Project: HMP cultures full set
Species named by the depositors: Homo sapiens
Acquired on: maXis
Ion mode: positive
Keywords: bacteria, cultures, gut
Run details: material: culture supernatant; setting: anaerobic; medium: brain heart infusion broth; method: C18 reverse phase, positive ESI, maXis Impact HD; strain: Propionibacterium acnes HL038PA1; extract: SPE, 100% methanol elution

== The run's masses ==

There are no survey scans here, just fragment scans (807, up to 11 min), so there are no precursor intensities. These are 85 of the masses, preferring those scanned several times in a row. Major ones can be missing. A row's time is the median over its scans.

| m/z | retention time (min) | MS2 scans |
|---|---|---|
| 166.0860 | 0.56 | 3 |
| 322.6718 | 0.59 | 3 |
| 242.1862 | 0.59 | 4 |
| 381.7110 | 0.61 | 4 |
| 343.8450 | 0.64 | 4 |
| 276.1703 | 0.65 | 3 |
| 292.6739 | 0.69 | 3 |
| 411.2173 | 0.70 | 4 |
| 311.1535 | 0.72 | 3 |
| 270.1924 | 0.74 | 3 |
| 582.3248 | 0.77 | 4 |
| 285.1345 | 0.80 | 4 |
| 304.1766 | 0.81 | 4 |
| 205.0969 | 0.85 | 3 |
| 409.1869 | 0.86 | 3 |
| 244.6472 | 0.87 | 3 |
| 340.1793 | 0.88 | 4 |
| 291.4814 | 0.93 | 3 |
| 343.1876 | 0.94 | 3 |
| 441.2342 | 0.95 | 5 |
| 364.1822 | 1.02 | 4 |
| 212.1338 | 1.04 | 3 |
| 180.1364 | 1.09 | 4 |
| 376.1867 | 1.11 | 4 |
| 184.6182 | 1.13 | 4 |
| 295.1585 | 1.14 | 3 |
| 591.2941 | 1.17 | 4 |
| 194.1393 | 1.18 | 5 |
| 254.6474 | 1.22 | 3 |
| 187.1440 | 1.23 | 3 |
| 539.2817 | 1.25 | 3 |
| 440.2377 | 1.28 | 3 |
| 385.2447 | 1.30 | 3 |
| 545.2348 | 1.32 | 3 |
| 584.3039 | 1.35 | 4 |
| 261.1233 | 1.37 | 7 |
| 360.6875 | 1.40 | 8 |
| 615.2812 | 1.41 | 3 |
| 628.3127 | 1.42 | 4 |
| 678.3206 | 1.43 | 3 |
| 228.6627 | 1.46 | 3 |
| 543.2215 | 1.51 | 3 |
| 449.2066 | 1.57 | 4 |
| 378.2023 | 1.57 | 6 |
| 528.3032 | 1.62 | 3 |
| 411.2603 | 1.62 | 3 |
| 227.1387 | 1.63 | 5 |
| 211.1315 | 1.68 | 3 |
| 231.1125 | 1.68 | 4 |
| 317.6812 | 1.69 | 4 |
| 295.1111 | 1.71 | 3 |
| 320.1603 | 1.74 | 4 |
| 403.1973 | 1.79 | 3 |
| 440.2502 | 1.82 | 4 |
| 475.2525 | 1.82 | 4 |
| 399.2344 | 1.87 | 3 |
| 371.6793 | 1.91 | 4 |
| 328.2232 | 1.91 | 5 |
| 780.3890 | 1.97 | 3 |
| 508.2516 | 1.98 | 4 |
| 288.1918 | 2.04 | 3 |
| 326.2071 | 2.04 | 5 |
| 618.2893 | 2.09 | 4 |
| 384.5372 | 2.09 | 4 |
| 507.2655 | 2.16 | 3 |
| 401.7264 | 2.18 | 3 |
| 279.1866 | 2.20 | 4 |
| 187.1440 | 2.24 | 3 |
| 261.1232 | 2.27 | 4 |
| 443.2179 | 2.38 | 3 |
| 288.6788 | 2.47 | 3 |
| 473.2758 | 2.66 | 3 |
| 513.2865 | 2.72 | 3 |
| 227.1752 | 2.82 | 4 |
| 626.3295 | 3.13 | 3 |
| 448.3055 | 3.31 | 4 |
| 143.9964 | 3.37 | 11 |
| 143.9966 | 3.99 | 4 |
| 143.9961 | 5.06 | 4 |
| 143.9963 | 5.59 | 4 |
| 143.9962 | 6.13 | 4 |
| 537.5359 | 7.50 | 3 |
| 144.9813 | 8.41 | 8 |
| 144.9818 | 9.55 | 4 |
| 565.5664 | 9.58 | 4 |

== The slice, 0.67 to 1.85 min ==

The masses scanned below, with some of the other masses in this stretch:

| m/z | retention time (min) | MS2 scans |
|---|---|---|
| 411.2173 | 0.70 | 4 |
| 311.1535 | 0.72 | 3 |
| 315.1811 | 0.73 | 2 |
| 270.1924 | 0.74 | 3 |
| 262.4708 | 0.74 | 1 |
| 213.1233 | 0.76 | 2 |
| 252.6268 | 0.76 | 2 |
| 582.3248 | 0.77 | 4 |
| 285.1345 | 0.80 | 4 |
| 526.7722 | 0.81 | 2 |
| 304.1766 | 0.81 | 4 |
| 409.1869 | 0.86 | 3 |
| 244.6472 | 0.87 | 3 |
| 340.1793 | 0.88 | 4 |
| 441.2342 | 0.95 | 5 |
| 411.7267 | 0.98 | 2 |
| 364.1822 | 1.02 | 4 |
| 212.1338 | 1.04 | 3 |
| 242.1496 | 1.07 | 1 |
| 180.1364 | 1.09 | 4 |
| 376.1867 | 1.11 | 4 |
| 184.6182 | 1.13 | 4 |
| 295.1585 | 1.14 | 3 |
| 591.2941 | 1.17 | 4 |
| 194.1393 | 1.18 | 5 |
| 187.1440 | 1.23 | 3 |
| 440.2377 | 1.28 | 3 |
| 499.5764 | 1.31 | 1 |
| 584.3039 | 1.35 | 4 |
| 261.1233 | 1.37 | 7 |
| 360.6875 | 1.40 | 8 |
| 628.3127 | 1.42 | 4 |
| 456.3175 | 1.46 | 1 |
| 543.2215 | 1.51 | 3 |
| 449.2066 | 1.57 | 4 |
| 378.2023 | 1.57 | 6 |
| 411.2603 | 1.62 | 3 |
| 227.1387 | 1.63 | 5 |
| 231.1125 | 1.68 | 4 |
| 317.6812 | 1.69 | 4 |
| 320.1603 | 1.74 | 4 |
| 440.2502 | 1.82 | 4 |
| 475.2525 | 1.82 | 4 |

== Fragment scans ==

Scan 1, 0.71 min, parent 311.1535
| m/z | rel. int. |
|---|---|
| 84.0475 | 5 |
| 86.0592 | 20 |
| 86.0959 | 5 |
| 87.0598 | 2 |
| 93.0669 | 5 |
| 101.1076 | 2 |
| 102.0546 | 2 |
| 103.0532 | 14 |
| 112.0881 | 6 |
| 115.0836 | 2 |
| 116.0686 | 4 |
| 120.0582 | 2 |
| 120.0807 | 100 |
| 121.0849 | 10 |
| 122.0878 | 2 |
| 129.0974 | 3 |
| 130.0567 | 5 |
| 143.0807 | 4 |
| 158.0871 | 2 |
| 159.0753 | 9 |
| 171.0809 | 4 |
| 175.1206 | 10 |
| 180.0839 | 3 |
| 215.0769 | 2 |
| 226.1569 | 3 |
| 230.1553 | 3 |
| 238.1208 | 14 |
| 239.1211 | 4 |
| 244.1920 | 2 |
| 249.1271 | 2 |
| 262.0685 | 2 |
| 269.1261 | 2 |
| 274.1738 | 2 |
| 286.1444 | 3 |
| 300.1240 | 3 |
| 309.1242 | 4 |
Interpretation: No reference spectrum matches. No confident formula. By mass alone: 120.0807 C8H10N+, 86.0592 C4H8NO+. Often a marker: 120.0807 (phenylalanine immonium); isomers are possible.

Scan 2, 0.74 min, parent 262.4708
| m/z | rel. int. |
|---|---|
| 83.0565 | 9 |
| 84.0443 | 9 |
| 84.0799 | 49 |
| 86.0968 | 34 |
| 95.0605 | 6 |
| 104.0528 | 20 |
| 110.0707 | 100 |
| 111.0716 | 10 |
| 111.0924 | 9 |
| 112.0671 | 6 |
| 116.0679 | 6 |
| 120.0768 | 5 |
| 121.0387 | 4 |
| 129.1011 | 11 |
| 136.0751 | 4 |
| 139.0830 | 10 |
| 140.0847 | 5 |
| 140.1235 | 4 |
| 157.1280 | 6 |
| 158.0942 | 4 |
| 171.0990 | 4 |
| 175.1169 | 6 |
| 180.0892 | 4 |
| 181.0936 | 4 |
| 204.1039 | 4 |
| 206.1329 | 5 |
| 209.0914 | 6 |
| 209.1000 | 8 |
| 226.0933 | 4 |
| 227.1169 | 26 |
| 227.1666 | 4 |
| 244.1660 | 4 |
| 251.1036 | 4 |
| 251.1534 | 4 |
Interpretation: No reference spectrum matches. No confident formula.

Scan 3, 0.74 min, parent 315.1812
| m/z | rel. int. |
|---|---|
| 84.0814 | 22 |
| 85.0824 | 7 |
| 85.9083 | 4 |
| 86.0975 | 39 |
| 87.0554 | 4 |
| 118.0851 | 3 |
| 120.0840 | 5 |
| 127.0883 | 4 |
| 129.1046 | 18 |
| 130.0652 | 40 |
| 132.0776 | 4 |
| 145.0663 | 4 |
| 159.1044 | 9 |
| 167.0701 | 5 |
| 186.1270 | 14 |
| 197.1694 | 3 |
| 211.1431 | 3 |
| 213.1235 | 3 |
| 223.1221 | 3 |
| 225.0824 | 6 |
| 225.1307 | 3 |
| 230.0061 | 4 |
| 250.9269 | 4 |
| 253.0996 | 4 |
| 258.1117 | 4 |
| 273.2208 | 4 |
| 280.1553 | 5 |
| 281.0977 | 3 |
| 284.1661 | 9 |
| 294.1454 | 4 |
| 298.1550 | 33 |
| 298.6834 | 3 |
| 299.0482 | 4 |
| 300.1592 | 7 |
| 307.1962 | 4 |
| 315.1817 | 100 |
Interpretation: Tentative composition C17H23N4O2+.

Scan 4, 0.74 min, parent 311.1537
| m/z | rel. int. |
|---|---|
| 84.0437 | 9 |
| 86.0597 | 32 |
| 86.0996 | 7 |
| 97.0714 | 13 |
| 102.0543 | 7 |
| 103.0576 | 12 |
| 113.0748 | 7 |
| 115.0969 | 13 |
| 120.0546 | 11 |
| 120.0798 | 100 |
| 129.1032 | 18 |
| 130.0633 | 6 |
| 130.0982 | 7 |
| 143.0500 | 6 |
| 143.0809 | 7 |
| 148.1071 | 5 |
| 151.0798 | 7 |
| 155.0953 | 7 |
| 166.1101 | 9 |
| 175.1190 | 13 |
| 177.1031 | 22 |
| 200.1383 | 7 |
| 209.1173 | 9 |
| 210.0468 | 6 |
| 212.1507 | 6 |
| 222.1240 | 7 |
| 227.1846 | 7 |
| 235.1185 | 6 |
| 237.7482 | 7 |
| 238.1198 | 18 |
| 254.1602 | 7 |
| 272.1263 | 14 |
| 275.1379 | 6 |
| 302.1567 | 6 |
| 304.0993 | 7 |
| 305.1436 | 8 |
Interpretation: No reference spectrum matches. No confident formula. By mass alone: 148.1071 C5H14N3O2+, 115.0969 C4H11N4+, 102.0543 C4H8NO2+, 86.0597 C4H8NO+, 84.0437 C4H6NO+.

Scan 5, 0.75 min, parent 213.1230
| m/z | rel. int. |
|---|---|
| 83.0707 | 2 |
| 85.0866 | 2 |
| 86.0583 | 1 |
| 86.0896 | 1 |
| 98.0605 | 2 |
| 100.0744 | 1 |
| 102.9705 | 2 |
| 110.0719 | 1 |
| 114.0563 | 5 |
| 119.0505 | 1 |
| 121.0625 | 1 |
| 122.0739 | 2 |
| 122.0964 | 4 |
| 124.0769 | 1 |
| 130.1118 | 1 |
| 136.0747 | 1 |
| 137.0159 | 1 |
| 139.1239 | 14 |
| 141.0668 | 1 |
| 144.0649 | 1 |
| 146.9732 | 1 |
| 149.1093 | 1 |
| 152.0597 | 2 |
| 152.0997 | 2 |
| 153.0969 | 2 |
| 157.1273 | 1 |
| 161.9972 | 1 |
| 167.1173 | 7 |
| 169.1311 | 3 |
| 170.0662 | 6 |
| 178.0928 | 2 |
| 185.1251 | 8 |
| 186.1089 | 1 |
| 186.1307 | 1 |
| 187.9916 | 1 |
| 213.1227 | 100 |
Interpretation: Ion formula C10H17N2O3+; adduct and structure open. A better scan would help confirm this.

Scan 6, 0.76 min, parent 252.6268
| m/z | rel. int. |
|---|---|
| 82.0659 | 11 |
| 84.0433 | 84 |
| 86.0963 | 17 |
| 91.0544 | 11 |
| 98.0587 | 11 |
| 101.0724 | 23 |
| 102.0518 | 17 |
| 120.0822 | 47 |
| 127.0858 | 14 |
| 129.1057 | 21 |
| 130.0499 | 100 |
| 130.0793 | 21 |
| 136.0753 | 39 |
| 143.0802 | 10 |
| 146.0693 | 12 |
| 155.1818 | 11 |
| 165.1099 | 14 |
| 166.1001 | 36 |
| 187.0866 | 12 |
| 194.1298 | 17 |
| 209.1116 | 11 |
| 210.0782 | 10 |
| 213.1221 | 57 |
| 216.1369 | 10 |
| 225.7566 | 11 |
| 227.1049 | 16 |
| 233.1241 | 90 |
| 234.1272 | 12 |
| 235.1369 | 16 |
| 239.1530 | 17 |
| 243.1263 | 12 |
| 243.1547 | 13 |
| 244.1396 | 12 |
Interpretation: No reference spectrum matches. No confident formula.

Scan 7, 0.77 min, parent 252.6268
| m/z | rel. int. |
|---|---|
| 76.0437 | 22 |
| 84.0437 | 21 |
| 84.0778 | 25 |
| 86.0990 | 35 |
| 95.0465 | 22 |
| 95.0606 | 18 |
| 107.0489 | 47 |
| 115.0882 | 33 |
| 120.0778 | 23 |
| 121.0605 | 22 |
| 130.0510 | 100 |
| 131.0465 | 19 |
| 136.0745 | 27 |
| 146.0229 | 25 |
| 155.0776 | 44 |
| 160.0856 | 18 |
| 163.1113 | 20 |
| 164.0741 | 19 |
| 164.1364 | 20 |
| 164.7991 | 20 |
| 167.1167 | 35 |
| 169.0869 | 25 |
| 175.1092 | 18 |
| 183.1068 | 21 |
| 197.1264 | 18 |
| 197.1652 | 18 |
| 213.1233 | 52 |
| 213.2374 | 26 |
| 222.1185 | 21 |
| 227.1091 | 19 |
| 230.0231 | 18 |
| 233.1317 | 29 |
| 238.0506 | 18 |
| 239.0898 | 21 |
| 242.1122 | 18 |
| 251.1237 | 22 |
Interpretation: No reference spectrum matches. No confident formula.

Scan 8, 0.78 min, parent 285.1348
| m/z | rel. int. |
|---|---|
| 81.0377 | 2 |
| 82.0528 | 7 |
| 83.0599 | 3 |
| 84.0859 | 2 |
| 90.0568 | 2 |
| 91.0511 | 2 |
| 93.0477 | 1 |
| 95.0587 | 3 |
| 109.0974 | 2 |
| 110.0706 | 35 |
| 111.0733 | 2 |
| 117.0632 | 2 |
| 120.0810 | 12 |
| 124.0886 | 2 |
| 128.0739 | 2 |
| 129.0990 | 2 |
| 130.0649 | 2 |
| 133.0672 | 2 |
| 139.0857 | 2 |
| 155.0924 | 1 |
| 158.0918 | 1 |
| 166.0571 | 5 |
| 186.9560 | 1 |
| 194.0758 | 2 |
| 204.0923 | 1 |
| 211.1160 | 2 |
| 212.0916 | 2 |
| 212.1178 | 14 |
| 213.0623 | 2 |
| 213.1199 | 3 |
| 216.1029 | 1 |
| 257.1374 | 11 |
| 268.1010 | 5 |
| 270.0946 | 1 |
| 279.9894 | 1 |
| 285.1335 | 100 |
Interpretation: Tentatively CYCLO(-HIS-PHE), O=C1NC(Cc2cnc[nH]2)C(=O)NC1Cc1ccccc1 or a related isomer (C15H16N4O2, [M+H]+). Confidence 0.68. Class: Carboxylic acids and derivatives.
Assigned peaks: 285.1335 C15H17N4O2+ precursor | 257.1374 C14H17N4O+ | 216.1029 C13H14NO2+ | 212.1178 C13H14N3+ | 155.0924 C6H11N4O+ | 139.0857 C7H11N2O+ | 130.0649 C9H8N+ | 120.0810 C8H10N+ | 110.0706 C5H8N3+ | 91.0511 C2H7N2O2+ | 83.0599 C4H7N2+

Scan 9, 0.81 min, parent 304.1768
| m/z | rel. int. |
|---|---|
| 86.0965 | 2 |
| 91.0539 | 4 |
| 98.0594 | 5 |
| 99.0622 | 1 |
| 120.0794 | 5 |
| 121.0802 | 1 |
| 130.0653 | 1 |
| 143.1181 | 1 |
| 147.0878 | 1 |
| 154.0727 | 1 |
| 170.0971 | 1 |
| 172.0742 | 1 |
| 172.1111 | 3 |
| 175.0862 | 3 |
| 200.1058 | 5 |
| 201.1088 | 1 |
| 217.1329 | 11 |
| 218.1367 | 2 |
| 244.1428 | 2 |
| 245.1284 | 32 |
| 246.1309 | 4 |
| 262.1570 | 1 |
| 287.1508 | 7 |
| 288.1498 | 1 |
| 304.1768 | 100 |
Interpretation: Likely N=C(N)NCCCC1NC(=O)C(Cc2ccccc2)NC1=O or a close isomer (C15H21N5O2, [M+H]+). Confidence 0.75. Class: Carboxylic acids and derivatives.
Assigned peaks: 304.1768 C15H22N5O2+ precursor | 287.1508 C15H19N4O2+ | 245.1284 C14H17N2O2+ | 244.1428 C14H18N3O+ | 217.1329 C13H17N2O+ | 200.1058 C13H14NO+ | 175.0862 C10H11N2O+ | 172.1111 C12H14N+ | 120.0794 C8H10N+ | 98.0594 C5H8NO+ | 91.0539 C7H7+ | 86.0965 C5H12N+

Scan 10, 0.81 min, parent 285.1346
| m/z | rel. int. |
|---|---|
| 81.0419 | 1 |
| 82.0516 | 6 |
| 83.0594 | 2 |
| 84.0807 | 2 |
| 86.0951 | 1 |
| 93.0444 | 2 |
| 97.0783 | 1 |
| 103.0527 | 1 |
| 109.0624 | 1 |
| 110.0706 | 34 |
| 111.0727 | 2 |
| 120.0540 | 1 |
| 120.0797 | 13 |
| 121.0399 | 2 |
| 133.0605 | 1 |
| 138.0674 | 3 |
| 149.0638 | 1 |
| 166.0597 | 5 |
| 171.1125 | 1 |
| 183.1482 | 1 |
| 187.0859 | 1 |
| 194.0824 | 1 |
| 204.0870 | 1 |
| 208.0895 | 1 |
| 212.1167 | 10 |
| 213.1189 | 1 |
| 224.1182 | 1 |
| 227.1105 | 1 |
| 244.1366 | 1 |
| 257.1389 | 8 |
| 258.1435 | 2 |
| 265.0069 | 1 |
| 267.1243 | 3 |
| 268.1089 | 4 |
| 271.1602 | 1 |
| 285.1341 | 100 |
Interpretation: Tentatively CYCLO(-HIS-PHE), O=C1NC(Cc2cnc[nH]2)C(=O)NC1Cc1ccccc1 or a related isomer (C15H16N4O2, [M+H]+). Confidence 0.69. Class: Carboxylic acids and derivatives.
Assigned peaks: 285.1341 C15H17N4O2+ precursor | 268.1089 C15H14N3O2+ | 267.1243 C15H15N4O+ | 257.1389 C14H17N4O+ | 212.1167 C13H14N3+ | 166.0597 C7H8N3O2+ | 121.0399 C6H5N2O+ | 120.0797 C8H10N+ | 110.0706 C5H8N3+ | 93.0444 C5H5N2+ | 86.0951 C5H12N+ | 84.0807 C5H10N+ | 83.0594 C4H7N2+

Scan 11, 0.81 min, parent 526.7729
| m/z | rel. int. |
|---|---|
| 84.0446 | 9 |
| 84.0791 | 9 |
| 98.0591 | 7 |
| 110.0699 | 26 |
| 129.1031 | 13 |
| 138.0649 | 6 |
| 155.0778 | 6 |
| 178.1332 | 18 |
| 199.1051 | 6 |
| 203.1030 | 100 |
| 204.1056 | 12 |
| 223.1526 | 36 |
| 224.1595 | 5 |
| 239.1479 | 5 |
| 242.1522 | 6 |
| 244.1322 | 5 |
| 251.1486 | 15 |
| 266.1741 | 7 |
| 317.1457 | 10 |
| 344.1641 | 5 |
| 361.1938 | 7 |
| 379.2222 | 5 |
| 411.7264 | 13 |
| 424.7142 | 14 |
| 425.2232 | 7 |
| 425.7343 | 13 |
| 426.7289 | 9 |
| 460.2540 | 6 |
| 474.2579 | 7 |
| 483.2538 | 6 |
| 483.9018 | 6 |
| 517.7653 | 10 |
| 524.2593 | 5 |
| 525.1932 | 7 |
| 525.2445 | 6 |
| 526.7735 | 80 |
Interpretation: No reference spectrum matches. No confident formula. By mass alone: 129.1031 C6H13N2O+, 84.0446 C4H6NO+.

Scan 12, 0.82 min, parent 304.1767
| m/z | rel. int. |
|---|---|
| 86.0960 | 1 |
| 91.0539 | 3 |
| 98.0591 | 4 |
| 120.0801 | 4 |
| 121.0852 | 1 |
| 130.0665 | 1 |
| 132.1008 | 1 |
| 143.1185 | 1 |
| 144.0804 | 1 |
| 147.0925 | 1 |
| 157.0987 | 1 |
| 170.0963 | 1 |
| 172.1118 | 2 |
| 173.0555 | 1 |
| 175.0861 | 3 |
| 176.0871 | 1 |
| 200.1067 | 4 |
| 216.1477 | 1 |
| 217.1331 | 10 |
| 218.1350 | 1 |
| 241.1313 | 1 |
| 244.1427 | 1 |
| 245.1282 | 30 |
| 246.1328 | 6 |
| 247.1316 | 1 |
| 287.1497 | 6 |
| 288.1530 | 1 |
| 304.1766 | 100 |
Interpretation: Likely N=C(N)NCCCC1NC(=O)C(Cc2ccccc2)NC1=O or a close isomer (C15H21N5O2, [M+H]+). Confidence 0.75. Class: Carboxylic acids and derivatives.
Assigned peaks: 304.1766 C15H22N5O2+ precursor | 287.1497 C15H19N4O2+ | 245.1282 C14H17N2O2+ | 244.1427 C14H18N3O+ | 217.1331 C13H17N2O+ | 200.1067 C13H14NO+ | 175.0861 C10H11N2O+ | 172.1118 C12H14N+ | 120.0801 C8H10N+ | 98.0591 C5H8NO+ | 91.0539 C7H7+ | 86.0960 C5H12N+

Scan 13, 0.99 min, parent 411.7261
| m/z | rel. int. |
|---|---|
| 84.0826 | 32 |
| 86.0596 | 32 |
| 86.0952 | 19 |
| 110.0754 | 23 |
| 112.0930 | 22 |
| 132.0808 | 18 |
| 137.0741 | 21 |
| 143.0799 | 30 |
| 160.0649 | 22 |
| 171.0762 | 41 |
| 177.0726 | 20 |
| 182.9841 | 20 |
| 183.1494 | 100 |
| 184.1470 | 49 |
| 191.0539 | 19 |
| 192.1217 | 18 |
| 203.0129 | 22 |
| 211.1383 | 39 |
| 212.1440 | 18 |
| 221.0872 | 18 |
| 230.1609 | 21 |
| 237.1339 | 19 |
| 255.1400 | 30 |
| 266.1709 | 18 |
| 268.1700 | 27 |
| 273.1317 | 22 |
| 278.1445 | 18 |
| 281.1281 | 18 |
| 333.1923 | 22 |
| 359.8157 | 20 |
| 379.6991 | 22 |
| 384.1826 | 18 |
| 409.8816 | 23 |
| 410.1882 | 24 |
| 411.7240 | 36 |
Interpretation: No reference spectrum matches. No confident formula. Precursor loses CH4O to 379.6991. By mass alone: 132.0808 C9H10N+, 86.0952 C5H12N+, 86.0596 C4H8NO+. Often a marker: 86.0952 (leucine or isoleucine immonium); isomers are possible.

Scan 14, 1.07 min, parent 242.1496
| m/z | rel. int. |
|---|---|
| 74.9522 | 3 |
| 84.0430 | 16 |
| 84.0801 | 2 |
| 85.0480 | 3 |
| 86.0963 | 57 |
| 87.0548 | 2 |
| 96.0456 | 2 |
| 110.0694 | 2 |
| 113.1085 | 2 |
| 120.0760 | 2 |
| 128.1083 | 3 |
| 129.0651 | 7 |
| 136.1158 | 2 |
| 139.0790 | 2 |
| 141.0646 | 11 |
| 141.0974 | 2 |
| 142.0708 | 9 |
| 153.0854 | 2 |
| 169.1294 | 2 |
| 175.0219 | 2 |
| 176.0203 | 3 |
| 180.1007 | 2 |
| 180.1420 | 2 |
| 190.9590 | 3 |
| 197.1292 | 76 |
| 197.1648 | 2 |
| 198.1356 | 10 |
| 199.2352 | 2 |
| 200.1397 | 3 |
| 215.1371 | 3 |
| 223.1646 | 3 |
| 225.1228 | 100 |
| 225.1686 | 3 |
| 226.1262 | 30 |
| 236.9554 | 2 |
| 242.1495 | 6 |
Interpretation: Ion formula C11H20N3O3+; adduct and structure open. Confidence 0.96. Class: Carboxylic acids and derivatives.
Assigned peaks: 242.1495 C11H20N3O3+ precursor | 225.1228 C11H17N2O3+ | 197.1292 C10H17N2O2+ | 141.0646 C6H9N2O2+ | 129.0651 C5H9N2O2+ | 86.0963 C5H12N+ | 84.0430 C4H6NO+

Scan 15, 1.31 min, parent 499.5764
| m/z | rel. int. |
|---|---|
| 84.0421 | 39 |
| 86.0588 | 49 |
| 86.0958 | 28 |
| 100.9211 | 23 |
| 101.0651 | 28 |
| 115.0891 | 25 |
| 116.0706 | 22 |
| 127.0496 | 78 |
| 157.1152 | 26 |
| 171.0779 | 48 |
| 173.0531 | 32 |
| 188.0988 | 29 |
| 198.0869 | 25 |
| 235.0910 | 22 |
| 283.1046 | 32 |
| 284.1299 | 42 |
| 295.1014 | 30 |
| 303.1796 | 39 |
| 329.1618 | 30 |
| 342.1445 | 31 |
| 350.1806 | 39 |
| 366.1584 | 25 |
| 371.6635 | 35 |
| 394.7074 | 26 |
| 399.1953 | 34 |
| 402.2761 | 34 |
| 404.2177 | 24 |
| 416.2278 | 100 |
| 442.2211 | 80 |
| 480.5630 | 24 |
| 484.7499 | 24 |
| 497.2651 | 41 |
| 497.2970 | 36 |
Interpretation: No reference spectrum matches. No confident formula. By mass alone: 116.0706 C5H10NO2+, 86.0958 C5H12N+, 86.0588 C4H8NO+. Often a marker: 86.0958 (leucine or isoleucine immonium); isomers are possible.

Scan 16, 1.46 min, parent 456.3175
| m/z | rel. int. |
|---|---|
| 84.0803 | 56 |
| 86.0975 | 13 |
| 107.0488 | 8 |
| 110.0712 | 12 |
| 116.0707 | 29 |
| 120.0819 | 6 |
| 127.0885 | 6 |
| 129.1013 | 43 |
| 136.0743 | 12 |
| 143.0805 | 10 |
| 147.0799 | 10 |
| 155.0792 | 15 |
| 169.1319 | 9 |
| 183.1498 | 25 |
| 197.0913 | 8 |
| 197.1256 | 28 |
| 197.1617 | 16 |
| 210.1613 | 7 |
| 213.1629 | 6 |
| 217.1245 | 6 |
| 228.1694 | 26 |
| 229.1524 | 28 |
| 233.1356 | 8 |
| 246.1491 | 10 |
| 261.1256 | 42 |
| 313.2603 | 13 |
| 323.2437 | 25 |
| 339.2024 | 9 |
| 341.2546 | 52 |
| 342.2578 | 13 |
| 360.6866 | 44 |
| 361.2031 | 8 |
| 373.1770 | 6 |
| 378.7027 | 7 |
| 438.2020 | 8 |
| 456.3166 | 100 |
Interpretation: C22H42N5O5+; most likely C22H41N5O5 as [M+H]+. No structure assigned. Confidence 0.93.
Assigned peaks: 456.3166 C22H42N5O5+ precursor | 341.2546 C17H33N4O3+ | 339.2024 C16H27N4O4+ | 323.2437 C17H31N4O2+ | 246.1491 C15H20NO2+ | 228.1694 C11H22N3O2+ | 213.1629 C16H21+ | 197.1256 C8H15N5O+• | 197.0913 C9H13N2O3+ | 183.1498 C10H19N2O+ | 155.0792 C5H9N5O+• | 147.0799 C10H11O+ | 143.0805 C6H11N2O2+ | 136.0743 C8H10NO+ | 129.1013 C6H13N2O+ | 116.0707 C5H10NO2+ | 110.0712 C5H8N3+ | 107.0488 C7H7O+ | 84.0803 C5H10N+

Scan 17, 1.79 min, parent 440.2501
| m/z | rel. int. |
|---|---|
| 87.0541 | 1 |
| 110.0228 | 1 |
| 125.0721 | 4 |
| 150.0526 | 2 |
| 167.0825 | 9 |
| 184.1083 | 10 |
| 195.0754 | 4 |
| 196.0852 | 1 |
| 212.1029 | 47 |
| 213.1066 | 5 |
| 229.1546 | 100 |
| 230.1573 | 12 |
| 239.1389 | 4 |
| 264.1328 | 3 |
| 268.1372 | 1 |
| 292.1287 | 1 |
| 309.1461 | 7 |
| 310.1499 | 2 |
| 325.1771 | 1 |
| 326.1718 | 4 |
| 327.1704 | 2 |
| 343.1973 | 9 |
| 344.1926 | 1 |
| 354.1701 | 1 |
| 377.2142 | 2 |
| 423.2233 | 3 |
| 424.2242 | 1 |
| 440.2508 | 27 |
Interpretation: C20H34N5O6+; most likely C20H33N5O6 as [M+H]+. No structure assigned. Confidence 0.96.
Assigned peaks: 440.2508 C20H34N5O6+ precursor | 343.1973 C15H27N4O5+ | 229.1546 C11H21N2O3+ | 212.1029 C9H14N3O3+ | 184.1083 C8H14N3O2+

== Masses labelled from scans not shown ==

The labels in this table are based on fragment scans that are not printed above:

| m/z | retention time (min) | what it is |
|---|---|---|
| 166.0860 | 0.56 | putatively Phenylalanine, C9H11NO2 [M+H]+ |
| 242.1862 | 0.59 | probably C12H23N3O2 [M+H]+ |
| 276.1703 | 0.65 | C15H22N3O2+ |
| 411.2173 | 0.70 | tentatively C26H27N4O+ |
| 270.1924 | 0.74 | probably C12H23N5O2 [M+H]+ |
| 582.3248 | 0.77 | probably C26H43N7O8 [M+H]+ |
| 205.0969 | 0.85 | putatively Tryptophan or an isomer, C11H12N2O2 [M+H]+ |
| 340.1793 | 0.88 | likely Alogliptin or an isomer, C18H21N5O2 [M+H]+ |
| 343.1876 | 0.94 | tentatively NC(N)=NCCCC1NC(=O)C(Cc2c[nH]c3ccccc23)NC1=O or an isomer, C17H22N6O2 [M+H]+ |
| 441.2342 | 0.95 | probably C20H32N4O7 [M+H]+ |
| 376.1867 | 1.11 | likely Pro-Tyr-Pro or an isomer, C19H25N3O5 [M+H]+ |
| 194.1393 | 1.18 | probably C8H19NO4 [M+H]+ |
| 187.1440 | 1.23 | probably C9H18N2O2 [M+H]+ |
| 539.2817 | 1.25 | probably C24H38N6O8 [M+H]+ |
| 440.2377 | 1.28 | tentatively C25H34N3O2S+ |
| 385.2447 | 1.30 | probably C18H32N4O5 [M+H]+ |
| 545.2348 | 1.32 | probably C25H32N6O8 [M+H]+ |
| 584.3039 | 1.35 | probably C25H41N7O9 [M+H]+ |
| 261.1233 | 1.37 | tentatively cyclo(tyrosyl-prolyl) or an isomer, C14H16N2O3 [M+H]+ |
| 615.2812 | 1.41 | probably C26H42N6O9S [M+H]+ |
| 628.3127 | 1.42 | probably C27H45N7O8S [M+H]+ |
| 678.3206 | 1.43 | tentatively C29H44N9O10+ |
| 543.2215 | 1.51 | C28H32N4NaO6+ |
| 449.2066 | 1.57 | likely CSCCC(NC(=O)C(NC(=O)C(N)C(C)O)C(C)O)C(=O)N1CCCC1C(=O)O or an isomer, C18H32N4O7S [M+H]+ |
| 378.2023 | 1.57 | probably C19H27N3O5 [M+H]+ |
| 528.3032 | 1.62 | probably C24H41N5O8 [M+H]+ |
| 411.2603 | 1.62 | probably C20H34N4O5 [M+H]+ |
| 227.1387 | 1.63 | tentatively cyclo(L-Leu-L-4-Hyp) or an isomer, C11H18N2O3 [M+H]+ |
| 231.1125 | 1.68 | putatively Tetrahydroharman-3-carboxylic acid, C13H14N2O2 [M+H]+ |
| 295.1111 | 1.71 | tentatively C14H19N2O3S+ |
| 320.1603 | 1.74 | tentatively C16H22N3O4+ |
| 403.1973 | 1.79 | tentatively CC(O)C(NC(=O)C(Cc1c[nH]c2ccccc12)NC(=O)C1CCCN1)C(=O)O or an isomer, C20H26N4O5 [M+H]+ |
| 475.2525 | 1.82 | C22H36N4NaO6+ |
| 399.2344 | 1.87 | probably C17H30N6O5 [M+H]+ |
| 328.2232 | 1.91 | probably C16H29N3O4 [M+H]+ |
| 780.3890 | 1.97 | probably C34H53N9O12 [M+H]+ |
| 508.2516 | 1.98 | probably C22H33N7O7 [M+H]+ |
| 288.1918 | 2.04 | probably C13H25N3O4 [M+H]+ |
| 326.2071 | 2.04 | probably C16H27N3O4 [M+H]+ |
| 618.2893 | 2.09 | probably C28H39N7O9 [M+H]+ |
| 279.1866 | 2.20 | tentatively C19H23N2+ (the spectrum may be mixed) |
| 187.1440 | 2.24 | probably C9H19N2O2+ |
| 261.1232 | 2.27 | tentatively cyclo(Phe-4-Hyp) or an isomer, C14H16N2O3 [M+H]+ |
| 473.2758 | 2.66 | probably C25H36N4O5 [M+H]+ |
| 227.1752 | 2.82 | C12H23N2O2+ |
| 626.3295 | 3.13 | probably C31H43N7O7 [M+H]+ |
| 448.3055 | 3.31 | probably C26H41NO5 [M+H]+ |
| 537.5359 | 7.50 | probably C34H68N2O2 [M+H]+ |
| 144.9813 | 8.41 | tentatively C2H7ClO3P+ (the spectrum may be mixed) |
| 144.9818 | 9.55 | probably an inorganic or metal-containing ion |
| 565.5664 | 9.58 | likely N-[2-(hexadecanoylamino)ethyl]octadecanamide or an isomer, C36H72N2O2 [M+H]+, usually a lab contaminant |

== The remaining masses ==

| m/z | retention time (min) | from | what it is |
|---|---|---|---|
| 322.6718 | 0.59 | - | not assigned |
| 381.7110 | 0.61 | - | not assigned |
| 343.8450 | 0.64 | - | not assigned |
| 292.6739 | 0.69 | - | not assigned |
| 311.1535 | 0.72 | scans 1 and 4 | not assigned |
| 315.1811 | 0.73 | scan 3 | tentatively C17H23N4O2+ |
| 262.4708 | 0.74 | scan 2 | not assigned |
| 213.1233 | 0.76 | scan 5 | probably C10H17N2O3+ |
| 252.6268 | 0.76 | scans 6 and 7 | not assigned |
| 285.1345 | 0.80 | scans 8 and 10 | tentatively CYCLO(-HIS-PHE) or an isomer, C15H16N4O2 [M+H]+ |
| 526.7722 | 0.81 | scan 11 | not assigned |
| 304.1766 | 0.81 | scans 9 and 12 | likely N=C(N)NCCCC1NC(=O)C(Cc2ccccc2)NC1=O or an isomer, C15H21N5O2 [M+H]+ |
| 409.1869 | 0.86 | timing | probably [2M+H]+ of the molecule that gives 205.0969 (putatively Tryptophan or an isomer) |
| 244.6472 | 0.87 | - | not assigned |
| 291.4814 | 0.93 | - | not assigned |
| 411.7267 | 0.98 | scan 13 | not assigned |
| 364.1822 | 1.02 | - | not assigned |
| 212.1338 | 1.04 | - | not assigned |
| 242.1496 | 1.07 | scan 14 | C11H20N3O3+ |
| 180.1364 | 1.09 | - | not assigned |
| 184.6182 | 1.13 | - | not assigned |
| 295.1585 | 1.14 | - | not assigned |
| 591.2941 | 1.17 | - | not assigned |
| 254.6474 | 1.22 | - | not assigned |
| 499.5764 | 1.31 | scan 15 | not assigned |
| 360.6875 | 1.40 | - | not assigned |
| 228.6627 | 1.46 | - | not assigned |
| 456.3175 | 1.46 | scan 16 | probably C22H41N5O5 [M+H]+ |
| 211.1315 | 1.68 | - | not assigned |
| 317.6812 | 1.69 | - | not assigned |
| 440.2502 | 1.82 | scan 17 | probably C20H33N5O6 [M+H]+ |
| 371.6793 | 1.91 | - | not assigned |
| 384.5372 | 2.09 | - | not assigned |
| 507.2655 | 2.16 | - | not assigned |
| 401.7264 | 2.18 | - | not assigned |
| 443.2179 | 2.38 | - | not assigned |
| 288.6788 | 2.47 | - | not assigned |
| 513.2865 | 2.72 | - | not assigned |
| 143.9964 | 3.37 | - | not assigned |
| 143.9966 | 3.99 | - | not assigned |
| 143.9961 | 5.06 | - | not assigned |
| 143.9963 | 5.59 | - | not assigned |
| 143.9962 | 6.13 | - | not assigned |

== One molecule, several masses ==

- At 0.85 min, 2 masses probably come from one molecule, putatively Tryptophan or an isomer (C11H12N2O2): 205.0969 [M+H]+ and 409.1869 [2M+H]+.